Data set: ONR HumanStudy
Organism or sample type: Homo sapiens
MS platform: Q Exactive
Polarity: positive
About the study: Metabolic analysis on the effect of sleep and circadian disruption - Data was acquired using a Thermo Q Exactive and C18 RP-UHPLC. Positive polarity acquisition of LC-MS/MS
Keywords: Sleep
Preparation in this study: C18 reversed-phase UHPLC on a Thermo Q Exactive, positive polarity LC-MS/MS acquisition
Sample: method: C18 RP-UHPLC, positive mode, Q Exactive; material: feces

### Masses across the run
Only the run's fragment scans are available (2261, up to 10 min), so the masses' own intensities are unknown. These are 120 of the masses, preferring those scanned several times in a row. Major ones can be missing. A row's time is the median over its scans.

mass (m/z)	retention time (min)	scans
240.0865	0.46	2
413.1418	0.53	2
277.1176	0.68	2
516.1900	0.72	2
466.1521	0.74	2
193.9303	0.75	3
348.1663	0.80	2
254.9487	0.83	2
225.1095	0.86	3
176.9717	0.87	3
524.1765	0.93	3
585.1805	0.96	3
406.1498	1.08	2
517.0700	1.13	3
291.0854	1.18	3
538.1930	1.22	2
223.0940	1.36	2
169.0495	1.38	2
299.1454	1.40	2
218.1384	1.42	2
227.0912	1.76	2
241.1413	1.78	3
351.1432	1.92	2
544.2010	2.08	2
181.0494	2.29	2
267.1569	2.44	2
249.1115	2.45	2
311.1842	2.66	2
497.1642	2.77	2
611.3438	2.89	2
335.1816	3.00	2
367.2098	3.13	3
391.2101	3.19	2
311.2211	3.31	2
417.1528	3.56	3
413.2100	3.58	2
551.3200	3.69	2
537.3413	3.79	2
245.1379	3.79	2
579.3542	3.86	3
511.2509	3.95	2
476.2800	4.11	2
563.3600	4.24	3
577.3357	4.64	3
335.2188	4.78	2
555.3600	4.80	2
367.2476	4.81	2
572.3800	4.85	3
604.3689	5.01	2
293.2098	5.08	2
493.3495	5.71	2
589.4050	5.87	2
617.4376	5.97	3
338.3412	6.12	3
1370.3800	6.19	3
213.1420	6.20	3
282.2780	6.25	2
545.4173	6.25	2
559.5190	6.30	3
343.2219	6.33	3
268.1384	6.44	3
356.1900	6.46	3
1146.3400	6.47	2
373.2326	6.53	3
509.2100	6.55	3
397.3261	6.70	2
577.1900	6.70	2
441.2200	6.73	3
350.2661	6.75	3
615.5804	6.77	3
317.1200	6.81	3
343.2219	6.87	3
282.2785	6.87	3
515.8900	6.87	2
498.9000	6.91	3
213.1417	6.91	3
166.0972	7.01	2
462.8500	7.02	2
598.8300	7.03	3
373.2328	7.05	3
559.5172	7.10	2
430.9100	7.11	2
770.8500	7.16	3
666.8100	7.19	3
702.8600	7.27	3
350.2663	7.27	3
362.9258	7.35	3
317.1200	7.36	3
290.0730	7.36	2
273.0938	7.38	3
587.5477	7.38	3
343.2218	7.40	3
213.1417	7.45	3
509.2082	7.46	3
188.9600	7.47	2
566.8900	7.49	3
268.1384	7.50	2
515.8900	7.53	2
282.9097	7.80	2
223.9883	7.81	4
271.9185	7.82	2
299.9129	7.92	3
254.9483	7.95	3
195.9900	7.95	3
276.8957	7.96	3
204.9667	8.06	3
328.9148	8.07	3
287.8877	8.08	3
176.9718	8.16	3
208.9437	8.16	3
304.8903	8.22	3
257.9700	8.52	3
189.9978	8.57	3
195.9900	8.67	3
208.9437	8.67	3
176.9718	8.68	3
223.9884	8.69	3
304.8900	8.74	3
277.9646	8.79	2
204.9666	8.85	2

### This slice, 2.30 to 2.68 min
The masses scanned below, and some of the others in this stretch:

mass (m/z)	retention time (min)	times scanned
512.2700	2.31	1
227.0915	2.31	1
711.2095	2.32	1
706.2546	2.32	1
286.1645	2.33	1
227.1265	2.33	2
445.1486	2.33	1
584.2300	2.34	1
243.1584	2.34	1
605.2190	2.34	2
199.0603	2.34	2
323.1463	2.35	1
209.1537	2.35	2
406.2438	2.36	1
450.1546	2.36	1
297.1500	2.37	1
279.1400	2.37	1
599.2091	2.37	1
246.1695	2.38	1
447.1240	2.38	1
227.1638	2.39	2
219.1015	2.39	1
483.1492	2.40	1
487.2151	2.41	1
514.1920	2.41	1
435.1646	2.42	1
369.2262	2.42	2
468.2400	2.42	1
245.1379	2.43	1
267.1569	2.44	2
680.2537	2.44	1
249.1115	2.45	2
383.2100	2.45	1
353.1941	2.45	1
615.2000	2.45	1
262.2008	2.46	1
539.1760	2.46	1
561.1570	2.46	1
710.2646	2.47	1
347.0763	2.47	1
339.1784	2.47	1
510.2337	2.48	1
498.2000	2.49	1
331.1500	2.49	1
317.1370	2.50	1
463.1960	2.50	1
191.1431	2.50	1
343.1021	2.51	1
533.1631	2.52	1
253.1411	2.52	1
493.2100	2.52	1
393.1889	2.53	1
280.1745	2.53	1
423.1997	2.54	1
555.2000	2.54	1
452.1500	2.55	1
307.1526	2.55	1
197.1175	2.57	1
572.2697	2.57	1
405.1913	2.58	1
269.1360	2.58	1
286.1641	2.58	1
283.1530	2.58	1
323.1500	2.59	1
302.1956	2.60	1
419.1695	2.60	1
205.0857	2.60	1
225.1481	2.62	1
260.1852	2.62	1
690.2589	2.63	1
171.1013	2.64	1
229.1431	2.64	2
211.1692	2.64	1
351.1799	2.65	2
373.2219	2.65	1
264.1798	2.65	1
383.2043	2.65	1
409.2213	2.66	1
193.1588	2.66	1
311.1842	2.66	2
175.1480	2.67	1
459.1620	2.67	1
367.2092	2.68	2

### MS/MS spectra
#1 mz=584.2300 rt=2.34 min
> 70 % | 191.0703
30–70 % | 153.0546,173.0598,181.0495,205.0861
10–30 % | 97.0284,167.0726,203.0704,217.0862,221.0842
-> Tentative composition C27H38NO13+.
Fragment ions:
- 217.0862 C13H13O3+
- 205.0861 C12H13O3+
- 203.0704 C12H11O3+
- 191.0703 C11H11O3+
- 181.0495 C9H9O4+
- 173.0598 C11H9O2+
- 153.0546 C8H9O3+
- 97.0284 C5H5O2+

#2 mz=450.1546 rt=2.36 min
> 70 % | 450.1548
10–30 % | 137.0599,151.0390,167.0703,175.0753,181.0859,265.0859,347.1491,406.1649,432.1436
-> Tentative composition C25H24NO7+.
Fragment ions:
- 450.1548 precursor
- 432.1436 C25H22NO6+ loss of H2O
- 406.1649 C24H24NO5+ loss of CO2
- 265.0859 C17H13O3+
- 181.0859 C10H13O3+
- 175.0753 C11H11O2+
- 167.0703 C9H11O3+
- 151.0390 C8H7O3+
- 137.0599 C8H9O2+

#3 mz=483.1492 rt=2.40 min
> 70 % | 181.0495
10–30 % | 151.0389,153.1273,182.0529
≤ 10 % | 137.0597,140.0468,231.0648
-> Ion C22H27O12+, likely [M+H]+ of C22H26O12; structure open.
Chance of each structure for C22H26O12 [M+H]+:
- COc1cc(OC2OC(COC(=O)c3cc(OC)c(O)c(OC)c3)C(O)C(O)C2O)ccc1O, p=0.13
- 4-Hydroxy-2-methoxyphenol 1-O-(6-O-syringoyl)glucoside, COc1cc(O)ccc1OC1OC(COC(=O)c2cc(OC)c(O)c(OC)c2)C(O)C(O)C1O, p=0.07
- other, p=0.80
Fragment ions:
- 231.0648 C13H11O4+
- 181.0495 C9H9O4+
- 153.1273 C10H17O+
- 151.0389 C8H7O3+
- 137.0597 C8H9O2+

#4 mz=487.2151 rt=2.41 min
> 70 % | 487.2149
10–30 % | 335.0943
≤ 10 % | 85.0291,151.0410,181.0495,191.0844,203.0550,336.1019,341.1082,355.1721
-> Ion C21H36NaO11+, likely [M+Na]+ of C21H36O11; structure open.
Fragment ions:
- 487.2149 precursor
- 355.1721 C16H28NaO7+
- 203.0550 C8H11O6+
- 181.0495 C9H9O4+
- 85.0291 C4H5O2+

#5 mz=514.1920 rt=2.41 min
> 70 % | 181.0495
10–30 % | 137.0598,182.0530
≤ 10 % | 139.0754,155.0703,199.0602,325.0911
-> [M+NH4]+ of C23H28O12; a weak lead is COc1cc(CO)ccc1OC1OC(COC(=O)c2cc(OC)c(O)c(OC)c2)C(O)C(O)C1O or something close to it. Likely class: Tannins.
Fragment ions:
- 325.0911 C15H17O8+
- 199.0602 C9H11O5+
- 181.0495 C9H9O4+
- 155.0703 C8H11O3+
- 139.0754 C8H11O2+
- 137.0598 C8H9O2+

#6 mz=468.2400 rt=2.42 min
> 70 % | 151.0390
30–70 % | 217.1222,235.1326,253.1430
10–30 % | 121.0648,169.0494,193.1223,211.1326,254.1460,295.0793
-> Ion C20H38NO11+, likely [M+NH4]+ of C20H34O11; structure open.
Fragment ions:
- 253.1430 C14H21O4+
- 235.1326 C14H19O3+
- 217.1222 C14H17O2+
- 211.1326 C12H19O3+
- 193.1223 C12H17O2+
- 169.0494 C8H9O4+
- 151.0390 C8H7O3+
- 121.0648 C8H9O+

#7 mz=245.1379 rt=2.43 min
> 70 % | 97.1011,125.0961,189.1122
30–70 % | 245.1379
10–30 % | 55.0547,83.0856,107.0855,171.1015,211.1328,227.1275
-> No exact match. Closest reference: MG 9:1;O2 ([M+H]+ 263.1489), shifted by -18.0106 (-H2O). That gives C12H21O5+. The scaffold is a hypothesis.
Fragment ions:
- 245.1379 precursor
- 227.1275 C12H19O4+ loss of H2O
- 189.1122 C9H17O4+ loss of C3H4O
- 171.1015 C9H15O3+ loss of C3H6O2
- 107.0855 C8H11+
- 97.1011 C7H13+
- 83.0856 C6H11+
- 55.0547 C4H7+

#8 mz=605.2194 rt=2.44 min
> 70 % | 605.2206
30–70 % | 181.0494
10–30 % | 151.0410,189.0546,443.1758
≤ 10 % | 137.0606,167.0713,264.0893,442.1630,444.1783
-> Not annotated.

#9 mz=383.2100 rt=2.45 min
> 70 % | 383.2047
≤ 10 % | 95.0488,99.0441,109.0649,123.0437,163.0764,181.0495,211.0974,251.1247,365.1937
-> Unassigned.

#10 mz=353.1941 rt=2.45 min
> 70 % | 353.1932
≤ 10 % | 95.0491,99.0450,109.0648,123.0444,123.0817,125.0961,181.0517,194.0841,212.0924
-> Fragments with one fitting formula: 123.0817 C8H11O+, 99.0450 C5H7O2+.

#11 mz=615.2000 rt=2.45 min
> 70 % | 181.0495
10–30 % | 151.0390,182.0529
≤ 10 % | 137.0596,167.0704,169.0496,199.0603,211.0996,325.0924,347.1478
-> Ion C31H35O13+, likely [M+H]+ of C31H34O13; structure open. Likely class: Tannins.
Fragment ions:
- 347.1478 C19H23O6+
- 325.0924 C15H17O8+
- 199.0603 C9H11O5+
- 181.0495 C9H9O4+
- 169.0496 C8H9O4+
- 167.0704 C9H11O3+
- 151.0390 C8H7O3+
- 137.0596 C8H9O2+

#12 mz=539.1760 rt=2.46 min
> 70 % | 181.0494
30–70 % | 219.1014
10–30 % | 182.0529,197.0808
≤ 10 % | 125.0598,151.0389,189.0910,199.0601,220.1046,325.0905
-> Ion C25H31O13+, likely [M+H]+ of C25H30O13; structure open. Likely class: Tannins.
Chance of each structure for C25H30O13 [M+H]+:
- COc1cc(C(=O)CCO)ccc1OC1OC(COC(=O)c2cc(OC)c(O)c(OC)c2)C(O)C(O)C1O (in silico), p=0.09
- COc1cc(C(=O)CCOC2OC(COC(=O)c3cc(OC)c(O)c(OC)c3)C(O)C(O)C2O)ccc1O (in silico), p=0.03
- other, p=0.88
Fragment ions:
- 325.0905 C15H17O8+
- 219.1014 C13H15O3+
- 199.0601 C9H11O5+
- 197.0808 C10H13O4+
- 189.0910 C12H13O2+
- 181.0494 C9H9O4+
- 151.0389 C8H7O3+
- 125.0598 C7H9O2+

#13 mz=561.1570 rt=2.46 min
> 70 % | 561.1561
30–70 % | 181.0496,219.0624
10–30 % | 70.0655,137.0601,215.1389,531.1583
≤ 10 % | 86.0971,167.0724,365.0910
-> Elutes with scan 12, and together they fit one molecule, C25H30O13, as [M+H]+ there and [M+Na]+ here. Without that clue: Fragments with one fitting formula: 86.0971 C5H12N+, 70.0655 C4H8N+. Possible markers: 86.0971 (leucine or isoleucine immonium), 70.0655 (proline immonium).

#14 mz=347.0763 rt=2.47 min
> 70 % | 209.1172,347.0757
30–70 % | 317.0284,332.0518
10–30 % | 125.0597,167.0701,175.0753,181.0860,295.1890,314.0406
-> Ion C17H15O8+, likely [M+H]+ of C17H14O8; structure open.
Fragment ions:
- 347.0757 precursor
- 317.0284 C15H9O8+ loss of C2H6
- 175.0753 C11H11O2+
- 167.0701 C9H11O3+
- 125.0597 C7H9O2+

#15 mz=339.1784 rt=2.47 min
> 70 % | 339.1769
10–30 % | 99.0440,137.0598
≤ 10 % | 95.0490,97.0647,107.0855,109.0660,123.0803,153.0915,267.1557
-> Tentative composition C18H27O6+. This spectrum alone may not be enough to confirm it.
Chance of each structure for C18H26O6 [M+H]+:
- bis(3-hydroxy-2,2-dimethylpropyl) benzene-1,4-dicarboxylate, CC(C)(CO)COC(=O)c1ccc(C(=O)OCC(C)(C)CO)cc1, p=0.10
- bis(5-hydroxypentyl) benzene-1,4-dicarboxylate, O=C(OCCCCCO)c1ccc(C(=O)OCCCCCO)cc1, p=0.06
- other, p=0.84
Fragment ions:
- 339.1769 precursor
- 153.0915 C9H13O2+
- 137.0598 C8H9O2+
- 123.0803 C8H11O+
- 109.0660 C7H9O+
- 107.0855 C8H11+
- 99.0440 C5H7O2+
- 97.0647 C6H9O+
- 95.0490 C6H7O+

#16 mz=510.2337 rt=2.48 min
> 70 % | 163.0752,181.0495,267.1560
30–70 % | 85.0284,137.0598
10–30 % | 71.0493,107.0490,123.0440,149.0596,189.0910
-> Ion C25H36NO10+, likely [M+NH4]+ of C25H32O10; structure open. This scan alone may not settle the call.
Fragment ions:
- 189.0910 C12H13O2+
- 181.0495 C9H9O4+
- 163.0752 C10H11O2+
- 149.0596 C9H9O2+
- 137.0598 C8H9O2+
- 123.0440 C7H7O2+
- 107.0490 C7H7O+
- 85.0284 C4H5O2+
- 71.0493 C4H7O+

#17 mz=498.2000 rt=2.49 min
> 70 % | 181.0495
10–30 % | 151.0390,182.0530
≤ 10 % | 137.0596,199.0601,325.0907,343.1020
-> Ion C23H32NO11+, likely [M+NH4]+ of C23H28O11; structure open. Likely class: Tannins.
Chance of each structure for C23H28O11 [M+NH4]+:
- COc1cc(C(=O)OCC2OC(Oc3cc(C)c(O)cc3C)C(O)C(O)C2O)cc(OC)c1O, p=0.07
- COc1cc(C(=O)OCC2OC(OCCc3ccc(O)cc3)C(O)C(O)C2O)cc(OC)c1O, p=0.03
- other, p=0.90
Fragment ions:
- 343.1020 C15H19O9+
- 325.0907 C15H17O8+
- 199.0601 C9H11O5+
- 181.0495 C9H9O4+
- 151.0390 C8H7O3+
- 137.0596 C8H9O2+

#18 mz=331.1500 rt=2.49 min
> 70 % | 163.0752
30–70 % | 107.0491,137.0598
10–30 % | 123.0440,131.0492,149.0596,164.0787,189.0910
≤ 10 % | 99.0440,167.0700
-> Candidate ion formulas, none certain: C14H23N2O7+, score 0.14.

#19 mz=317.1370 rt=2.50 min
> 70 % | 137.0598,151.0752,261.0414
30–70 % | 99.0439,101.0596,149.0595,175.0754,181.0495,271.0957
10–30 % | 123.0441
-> Ion C18H21O5+, likely [M+H]+ of C18H20O5; structure open.
Fragment ions:
- 271.0957 C16H15O4+ loss of C2H6O
- 181.0495 C9H9O4+
- 175.0754 C11H11O2+
- 151.0752 C9H11O2+
- 149.0595 C9H9O2+
- 137.0598 C8H9O2+
- 123.0441 C7H7O2+
- 101.0596 C5H9O2+
- 99.0439 C5H7O2+

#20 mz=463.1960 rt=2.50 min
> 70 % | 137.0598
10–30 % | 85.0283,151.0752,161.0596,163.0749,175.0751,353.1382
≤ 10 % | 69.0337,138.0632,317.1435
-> Tentative composition C24H31O9+.
Fragment ions:
- 353.1382 C21H21O5+
- 175.0751 C11H11O2+
- 163.0749 C10H11O2+
- 161.0596 C10H9O2+
- 151.0752 C9H11O2+
- 137.0598 C8H9O2+
- 85.0283 C4H5O2+
- 69.0337 C4H5O+

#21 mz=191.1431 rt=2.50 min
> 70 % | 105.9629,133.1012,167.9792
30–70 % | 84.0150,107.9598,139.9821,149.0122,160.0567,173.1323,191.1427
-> Ion C13H19O+, likely [M+H]+ of C13H18O; structure open. Some main peaks are unassigned, so the spectrum may be mixed.

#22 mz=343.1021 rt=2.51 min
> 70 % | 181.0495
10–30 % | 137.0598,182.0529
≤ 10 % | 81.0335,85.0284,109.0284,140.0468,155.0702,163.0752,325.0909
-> [M+H-H2O]+ of C15H20O10; a weak lead is COc1cc(C(=O)OCC2OC(O)C(O)C(O)C2O)cc(OC)c1O or something close to it. Likely class: Tannins.
Chance of each structure for C15H20O10 [M+H-H2O]+:
- COc1cc(C(=O)OCC2OC(O)C(O)C(O)C2O)cc(OC)c1O, p=0.35
- Benzoic acid + 1O, 2MeO, O-Hex, COc1cc(C(=O)OC2OC(CO)C(O)C(O)C2O)cc(OC)c1O, p=0.05
- other, p=0.60
Fragment ions:
- 325.0909 C15H17O8+ loss of H2O
- 181.0495 C9H9O4+
- 163.0752 C10H11O2+
- 155.0702 C8H11O3+
- 137.0598 C8H9O2+
- 109.0284 C6H5O2+
- 85.0284 C4H5O2+
- 81.0335 C5H5O+

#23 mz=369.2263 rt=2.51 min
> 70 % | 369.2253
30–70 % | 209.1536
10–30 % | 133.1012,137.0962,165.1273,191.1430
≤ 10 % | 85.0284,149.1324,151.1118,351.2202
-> Tentative composition C20H33O6+. This ion alone may not settle the call.
Fragment ions:
- 369.2253 precursor
- 209.1536 C13H21O2+
- 191.1430 C13H19O+
- 165.1273 C11H17O+
- 151.1118 C10H15O+
- 149.1324 C11H17+
- 137.0962 C9H13O+
- 133.1012 C10H13+
- 85.0284 C4H5O2+

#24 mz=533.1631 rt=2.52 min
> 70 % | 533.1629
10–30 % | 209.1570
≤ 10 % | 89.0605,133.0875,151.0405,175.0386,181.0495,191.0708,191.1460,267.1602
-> Fragments with one fitting formula: 89.0605 C4H9O2+. Possible markers: 89.0605 (polyethylene glycol unit).

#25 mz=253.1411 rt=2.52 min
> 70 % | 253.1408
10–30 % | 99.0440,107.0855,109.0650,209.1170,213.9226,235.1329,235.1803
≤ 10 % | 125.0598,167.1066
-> Unassigned.

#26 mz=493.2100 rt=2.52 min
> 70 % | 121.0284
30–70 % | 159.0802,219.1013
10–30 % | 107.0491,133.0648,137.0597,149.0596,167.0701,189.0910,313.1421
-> Comes out with scan 16, and together they fit one molecule, C25H32O10, as [M+NH4]+ there and [M+H]+ here. The ion is then C25H33O10+.
Fragment ions:
- 313.1421 C19H21O4+
- 219.1013 C13H15O3+
- 189.0910 C12H13O2+
- 167.0701 C9H11O3+
- 159.0802 C11H11O+
- 149.0596 C9H9O2+
- 137.0597 C8H9O2+
- 133.0648 C9H9O+
- 121.0284 C7H5O2+
- 107.0491 C7H7O+

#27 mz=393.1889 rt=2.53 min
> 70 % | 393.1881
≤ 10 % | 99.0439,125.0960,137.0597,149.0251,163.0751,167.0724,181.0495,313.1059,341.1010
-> Tentative composition C21H29O7+. This scan alone may not settle the call.
Fragment ions:
- 393.1881 precursor
- 313.1059 C18H17O5+
- 181.0495 C9H9O4+
- 163.0751 C10H11O2+
- 137.0597 C8H9O2+
- 99.0439 C5H7O2+

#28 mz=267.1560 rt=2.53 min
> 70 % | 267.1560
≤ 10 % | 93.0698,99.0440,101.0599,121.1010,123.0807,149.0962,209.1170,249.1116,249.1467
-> Mass differences fit H2O to 249.1467.

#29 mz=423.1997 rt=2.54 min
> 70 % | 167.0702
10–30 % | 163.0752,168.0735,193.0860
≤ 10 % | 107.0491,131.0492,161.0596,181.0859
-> Tentatively 5,5'-Dimethoxysecoisolariciresinol, COc1cc(CC(CO)C(CO)Cc2cc(OC)c(O)c(OC)c2)cc(OC)c1O (C22H30O8, [M+H]+).
Chance of each structure for C22H30O8 [M+H]+:
- 5,5'-Dimethoxysecoisolariciresinol, COc1cc(CC(CO)C(CO)Cc2cc(OC)c(O)c(OC)c2)cc(OC)c1O, p=0.56
- COc1cc(CC(O)C(O)CC(O)CCc2cc(OC)c(O)c(OC)c2)ccc1O, p=0.04
- other, p=0.40
Fragment ions:
- 193.0860 C11H13O3+
- 181.0859 C10H13O3+
- 167.0702 C9H11O3+
- 163.0752 C10H11O2+
- 161.0596 C10H9O2+
- 131.0492 C9H7O+
- 107.0491 C7H7O+

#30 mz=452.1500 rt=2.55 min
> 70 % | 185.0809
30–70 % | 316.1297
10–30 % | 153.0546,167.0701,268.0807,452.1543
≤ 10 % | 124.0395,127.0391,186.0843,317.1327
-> Not annotated.

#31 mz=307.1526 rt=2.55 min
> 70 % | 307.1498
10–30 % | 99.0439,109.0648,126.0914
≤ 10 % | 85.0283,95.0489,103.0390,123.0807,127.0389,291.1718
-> Ion C15H24NaO5+, likely [M+Na]+ of C15H24O5; structure open.
Fragment ions:
- 307.1498 precursor
- 127.0389 C6H7O3+
- 123.0807 C8H11O+
- 109.0648 C7H9O+
- 103.0390 C4H7O3+
- 99.0439 C5H7O2+
- 95.0489 C6H7O+
- 85.0283 C4H5O2+

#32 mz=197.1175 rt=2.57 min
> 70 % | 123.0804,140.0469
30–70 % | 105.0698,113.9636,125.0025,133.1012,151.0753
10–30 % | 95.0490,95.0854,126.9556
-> Composition C11H17O3+; not identified further.
Chance of each structure for C11H16O3 [M+H]+:
- Loliolide, CC1(C)CC(O)CC2(C)OC(=O)C=C12, p=0.06
- 4-hydroxy-4,8,8-trimethyl-9-oxabicyclo[4.2.1]non-1-en-3-one, CC1(C)CC2CC(C)(O)C(=O)C=C1O2, p=0.04
- other, p=0.90
Fragment ions:
- 151.0753 C9H11O2+ loss of C2H6O
- 133.1012 C10H13+ loss of CH2O2 + H2O
- 123.0804 C8H11O+ loss of C3H6O2
- 105.0698 C8H9+ loss of C3H8O3
- 95.0854 C7H11+
- 95.0490 C6H7O+

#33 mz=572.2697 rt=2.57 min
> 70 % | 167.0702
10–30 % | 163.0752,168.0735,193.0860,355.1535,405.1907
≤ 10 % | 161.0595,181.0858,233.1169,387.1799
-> [M+NH4]+ of C27H38O12; a weak lead is Ssioriside, COc1cc(CC(CO)C(COC2OCC(O)C(O)C2O)Cc2cc(OC)c(O)c(OC)c2)cc(OC)c1O or something close to it. Likely class: Lignan glycosides.
Fragment ions:
- 405.1907 C22H29O7+
- 233.1169 C14H17O3+
- 193.0860 C11H13O3+
- 181.0858 C10H13O3+
- 167.0702 C9H11O3+
- 163.0752 C10H11O2+
- 161.0595 C10H9O2+

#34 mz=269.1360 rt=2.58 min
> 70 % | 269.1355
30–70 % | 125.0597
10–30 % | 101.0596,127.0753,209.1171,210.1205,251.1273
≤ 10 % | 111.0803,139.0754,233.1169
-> Tentatively the lipid MG 9:1;O (C12H22O5, [M+Na]+). This ion alone may not settle the call.
Fragment ions:
- 269.1355 precursor
- 251.1273 C12H20NaO4+ loss of H2O
- 209.1171 C12H17O3+
- 139.0754 C8H11O2+
- 127.0753 C7H11O2+
- 125.0597 C7H9O2+
- 111.0803 C7H11O+
- 101.0596 C5H9O2+

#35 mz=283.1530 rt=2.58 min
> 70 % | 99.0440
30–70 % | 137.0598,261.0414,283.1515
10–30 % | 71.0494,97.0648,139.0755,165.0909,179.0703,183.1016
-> Tentative composition C15H23O5+. This ion alone may not settle the call.
Fragment ions:
- 283.1515 precursor
- 183.1016 C10H15O3+
- 179.0703 C10H11O3+
- 165.0909 C10H13O2+
- 139.0755 C8H11O2+
- 137.0598 C8H9O2+
- 99.0440 C5H7O2+
- 97.0648 C6H9O+
- 71.0494 C4H7O+

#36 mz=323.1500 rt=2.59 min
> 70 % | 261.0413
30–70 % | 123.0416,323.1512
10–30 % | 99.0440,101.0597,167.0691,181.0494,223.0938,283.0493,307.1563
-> No confident match or formula.

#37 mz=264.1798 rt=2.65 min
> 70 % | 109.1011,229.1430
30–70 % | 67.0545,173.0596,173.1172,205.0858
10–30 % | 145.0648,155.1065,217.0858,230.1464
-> Elutes with scan 34, and together they fit one molecule, C12H22O5, as [M+Na]+ there and [M+NH4]+ here. Tentatively the lipid MG 9:1;O (C12H22O5, [M+NH4]+).
Fragment ions:
- 229.1430 C12H21O4+ loss of H2O + NH3
- 173.1172 C9H17O3+ loss of C3H9NO2
- 155.1065 C9H15O2+
- 145.0648 C10H9O+
- 109.1011 C8H13+
- 67.0545 C5H7+

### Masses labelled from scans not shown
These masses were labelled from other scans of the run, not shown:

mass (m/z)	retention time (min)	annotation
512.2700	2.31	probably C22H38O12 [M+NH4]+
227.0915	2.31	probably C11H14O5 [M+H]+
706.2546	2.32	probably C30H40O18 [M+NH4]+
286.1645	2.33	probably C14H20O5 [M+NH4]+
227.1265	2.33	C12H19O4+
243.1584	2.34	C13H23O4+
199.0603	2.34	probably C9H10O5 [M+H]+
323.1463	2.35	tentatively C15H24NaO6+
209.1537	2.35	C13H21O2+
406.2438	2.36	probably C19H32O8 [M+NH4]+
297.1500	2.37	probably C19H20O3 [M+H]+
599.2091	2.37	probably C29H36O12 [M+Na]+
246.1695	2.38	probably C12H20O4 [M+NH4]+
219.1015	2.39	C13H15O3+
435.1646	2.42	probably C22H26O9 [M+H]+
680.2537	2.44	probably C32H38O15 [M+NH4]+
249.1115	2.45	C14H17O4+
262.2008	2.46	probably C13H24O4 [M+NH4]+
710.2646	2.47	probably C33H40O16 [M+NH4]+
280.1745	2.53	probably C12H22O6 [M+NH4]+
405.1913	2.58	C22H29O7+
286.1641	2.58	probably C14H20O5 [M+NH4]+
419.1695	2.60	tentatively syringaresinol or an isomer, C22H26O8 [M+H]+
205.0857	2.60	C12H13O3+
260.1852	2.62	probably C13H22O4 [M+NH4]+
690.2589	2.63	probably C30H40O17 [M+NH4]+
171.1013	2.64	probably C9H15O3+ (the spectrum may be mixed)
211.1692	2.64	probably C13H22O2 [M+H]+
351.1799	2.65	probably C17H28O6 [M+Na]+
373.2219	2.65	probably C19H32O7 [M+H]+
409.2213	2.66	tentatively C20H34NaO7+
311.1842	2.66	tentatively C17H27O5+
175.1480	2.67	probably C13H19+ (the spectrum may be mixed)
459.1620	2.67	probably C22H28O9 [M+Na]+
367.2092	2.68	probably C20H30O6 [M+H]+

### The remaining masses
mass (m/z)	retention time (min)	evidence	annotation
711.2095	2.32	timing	probably [M+Na]+ of the molecule that gives 706.2546 (C30H40O18)
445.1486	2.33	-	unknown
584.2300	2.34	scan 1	tentatively C27H38NO13+
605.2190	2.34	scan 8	unknown
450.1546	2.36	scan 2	tentatively C25H24NO7+
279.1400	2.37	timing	probably [M+H-H2O]+ of the molecule that gives 297.1500 (C19H20O3)
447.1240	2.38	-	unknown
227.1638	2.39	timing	probably [M+H-H2O]+ of the molecule that gives 262.2008 (C13H24O4)
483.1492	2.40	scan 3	probably C22H26O12 [M+H]+
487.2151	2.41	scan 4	probably C21H36O11 [M+Na]+
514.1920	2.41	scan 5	tentatively COc1cc(CO)ccc1OC1OC(COC(=O)c2cc(OC)c(O)c(OC)c2)C(O)C(O)C1O or an isomer, C23H28O12 [M+NH4]+
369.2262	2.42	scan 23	tentatively C20H33O6+
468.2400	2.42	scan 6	probably C20H34O11 [M+NH4]+
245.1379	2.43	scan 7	C12H21O5+
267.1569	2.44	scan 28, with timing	probably [M+Na]+ of the molecule that gives 262.2008 (C13H24O4)
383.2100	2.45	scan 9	unknown
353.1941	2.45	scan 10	unknown
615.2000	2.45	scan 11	probably C31H34O13 [M+H]+
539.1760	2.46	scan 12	probably C25H30O13 [M+H]+
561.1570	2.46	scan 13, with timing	probably [M+Na]+ of the molecule that gives 539.1760 (C25H30O13)
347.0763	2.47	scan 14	probably C17H14O8 [M+H]+
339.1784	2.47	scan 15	tentatively C18H27O6+
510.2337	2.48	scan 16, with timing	probably [M+NH4]+ of the molecule that gives 493.2100 (C25H32O10)
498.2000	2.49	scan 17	probably C23H28O11 [M+NH4]+
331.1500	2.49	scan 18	unknown
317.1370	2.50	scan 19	probably C18H20O5 [M+H]+
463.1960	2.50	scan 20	tentatively C24H31O9+
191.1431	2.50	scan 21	probably C13H18O [M+H]+ (the spectrum may be mixed)
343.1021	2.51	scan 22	tentatively COc1cc(C(=O)OCC2OC(O)C(O)C(O)C2O)cc(OC)c1O or an isomer, C15H20O10 [M+H-H2O]+
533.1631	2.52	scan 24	unknown
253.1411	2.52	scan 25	unknown
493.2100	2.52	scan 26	probably C25H32O10 [M+H]+
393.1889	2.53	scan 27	tentatively C21H29O7+
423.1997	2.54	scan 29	tentatively 5,5'-Dimethoxysecoisolariciresinol, C22H30O8 [M+H]+
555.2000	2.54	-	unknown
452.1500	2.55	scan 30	unknown
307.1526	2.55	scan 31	probably C15H24O5 [M+Na]+
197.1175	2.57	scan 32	C11H17O3+
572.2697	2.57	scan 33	tentatively Ssioriside or an isomer, C27H38O12 [M+NH4]+
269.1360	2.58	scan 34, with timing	probably [M+Na]+ of the molecule that gives 264.1798 (tentatively MG 9:1;O)
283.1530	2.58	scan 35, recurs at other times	tentatively C15H23O5+ (perhaps background, or a peak's tail)
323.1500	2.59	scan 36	unknown
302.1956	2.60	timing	probably [M+NH4]+ of the molecule that gives 307.1526 (C15H24O5)
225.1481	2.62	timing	probably [M+H-H2O]+ of the molecule that gives 260.1852 (C13H22O4)
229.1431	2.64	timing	probably [M+H-H2O]+ of the molecule that gives 264.1798 (tentatively MG 9:1;O)
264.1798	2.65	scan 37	tentatively MG 9:1;O, C12H22O5 [M+NH4]+
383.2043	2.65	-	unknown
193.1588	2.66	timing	probably [M+H-H2O]+ of the molecule that gives 211.1692 (C13H22O2)

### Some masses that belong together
- At 2.32 min, 2 masses probably come from one molecule, C30H40O18: 706.2546 [M+NH4]+ and 711.2095 [M+Na]+.
- At 2.37 min, 2 masses probably come from one molecule, C19H20O3: 297.1500 [M+H]+ and 279.1400 [M+H-H2O]+.
- At 2.46 min, 3 masses probably come from one molecule, C13H24O4: 262.2008 [M+NH4]+, 267.1569 [M+Na]+ and 227.1638 [M+H-H2O]+.
- At 2.46 min, 2 masses probably come from one molecule, C25H30O13: 539.1760 [M+H]+ and 561.1570 [M+Na]+.
- At 2.52 min, 2 masses probably come from one molecule, C25H32O10: 493.2100 [M+H]+ and 510.2337 [M+NH4]+.
- At 2.55 min, 2 masses probably come from one molecule, C15H24O5: 307.1526 [M+Na]+ and 302.1956 [M+NH4]+.
- At 2.62 min, 2 masses probably come from one molecule, C13H22O4: 260.1852 [M+NH4]+ and 225.1481 [M+H-H2O]+.
- At 2.64 min, 2 masses probably come from one molecule, C13H22O2: 211.1692 [M+H]+ and 193.1588 [M+H-H2O]+.
- At 2.65 min, 3 masses probably come from one molecule, tentatively MG 9:1;O (C12H22O5): 264.1798 [M+NH4]+, 269.1360 [M+Na]+ and 229.1431 [M+H-H2O]+.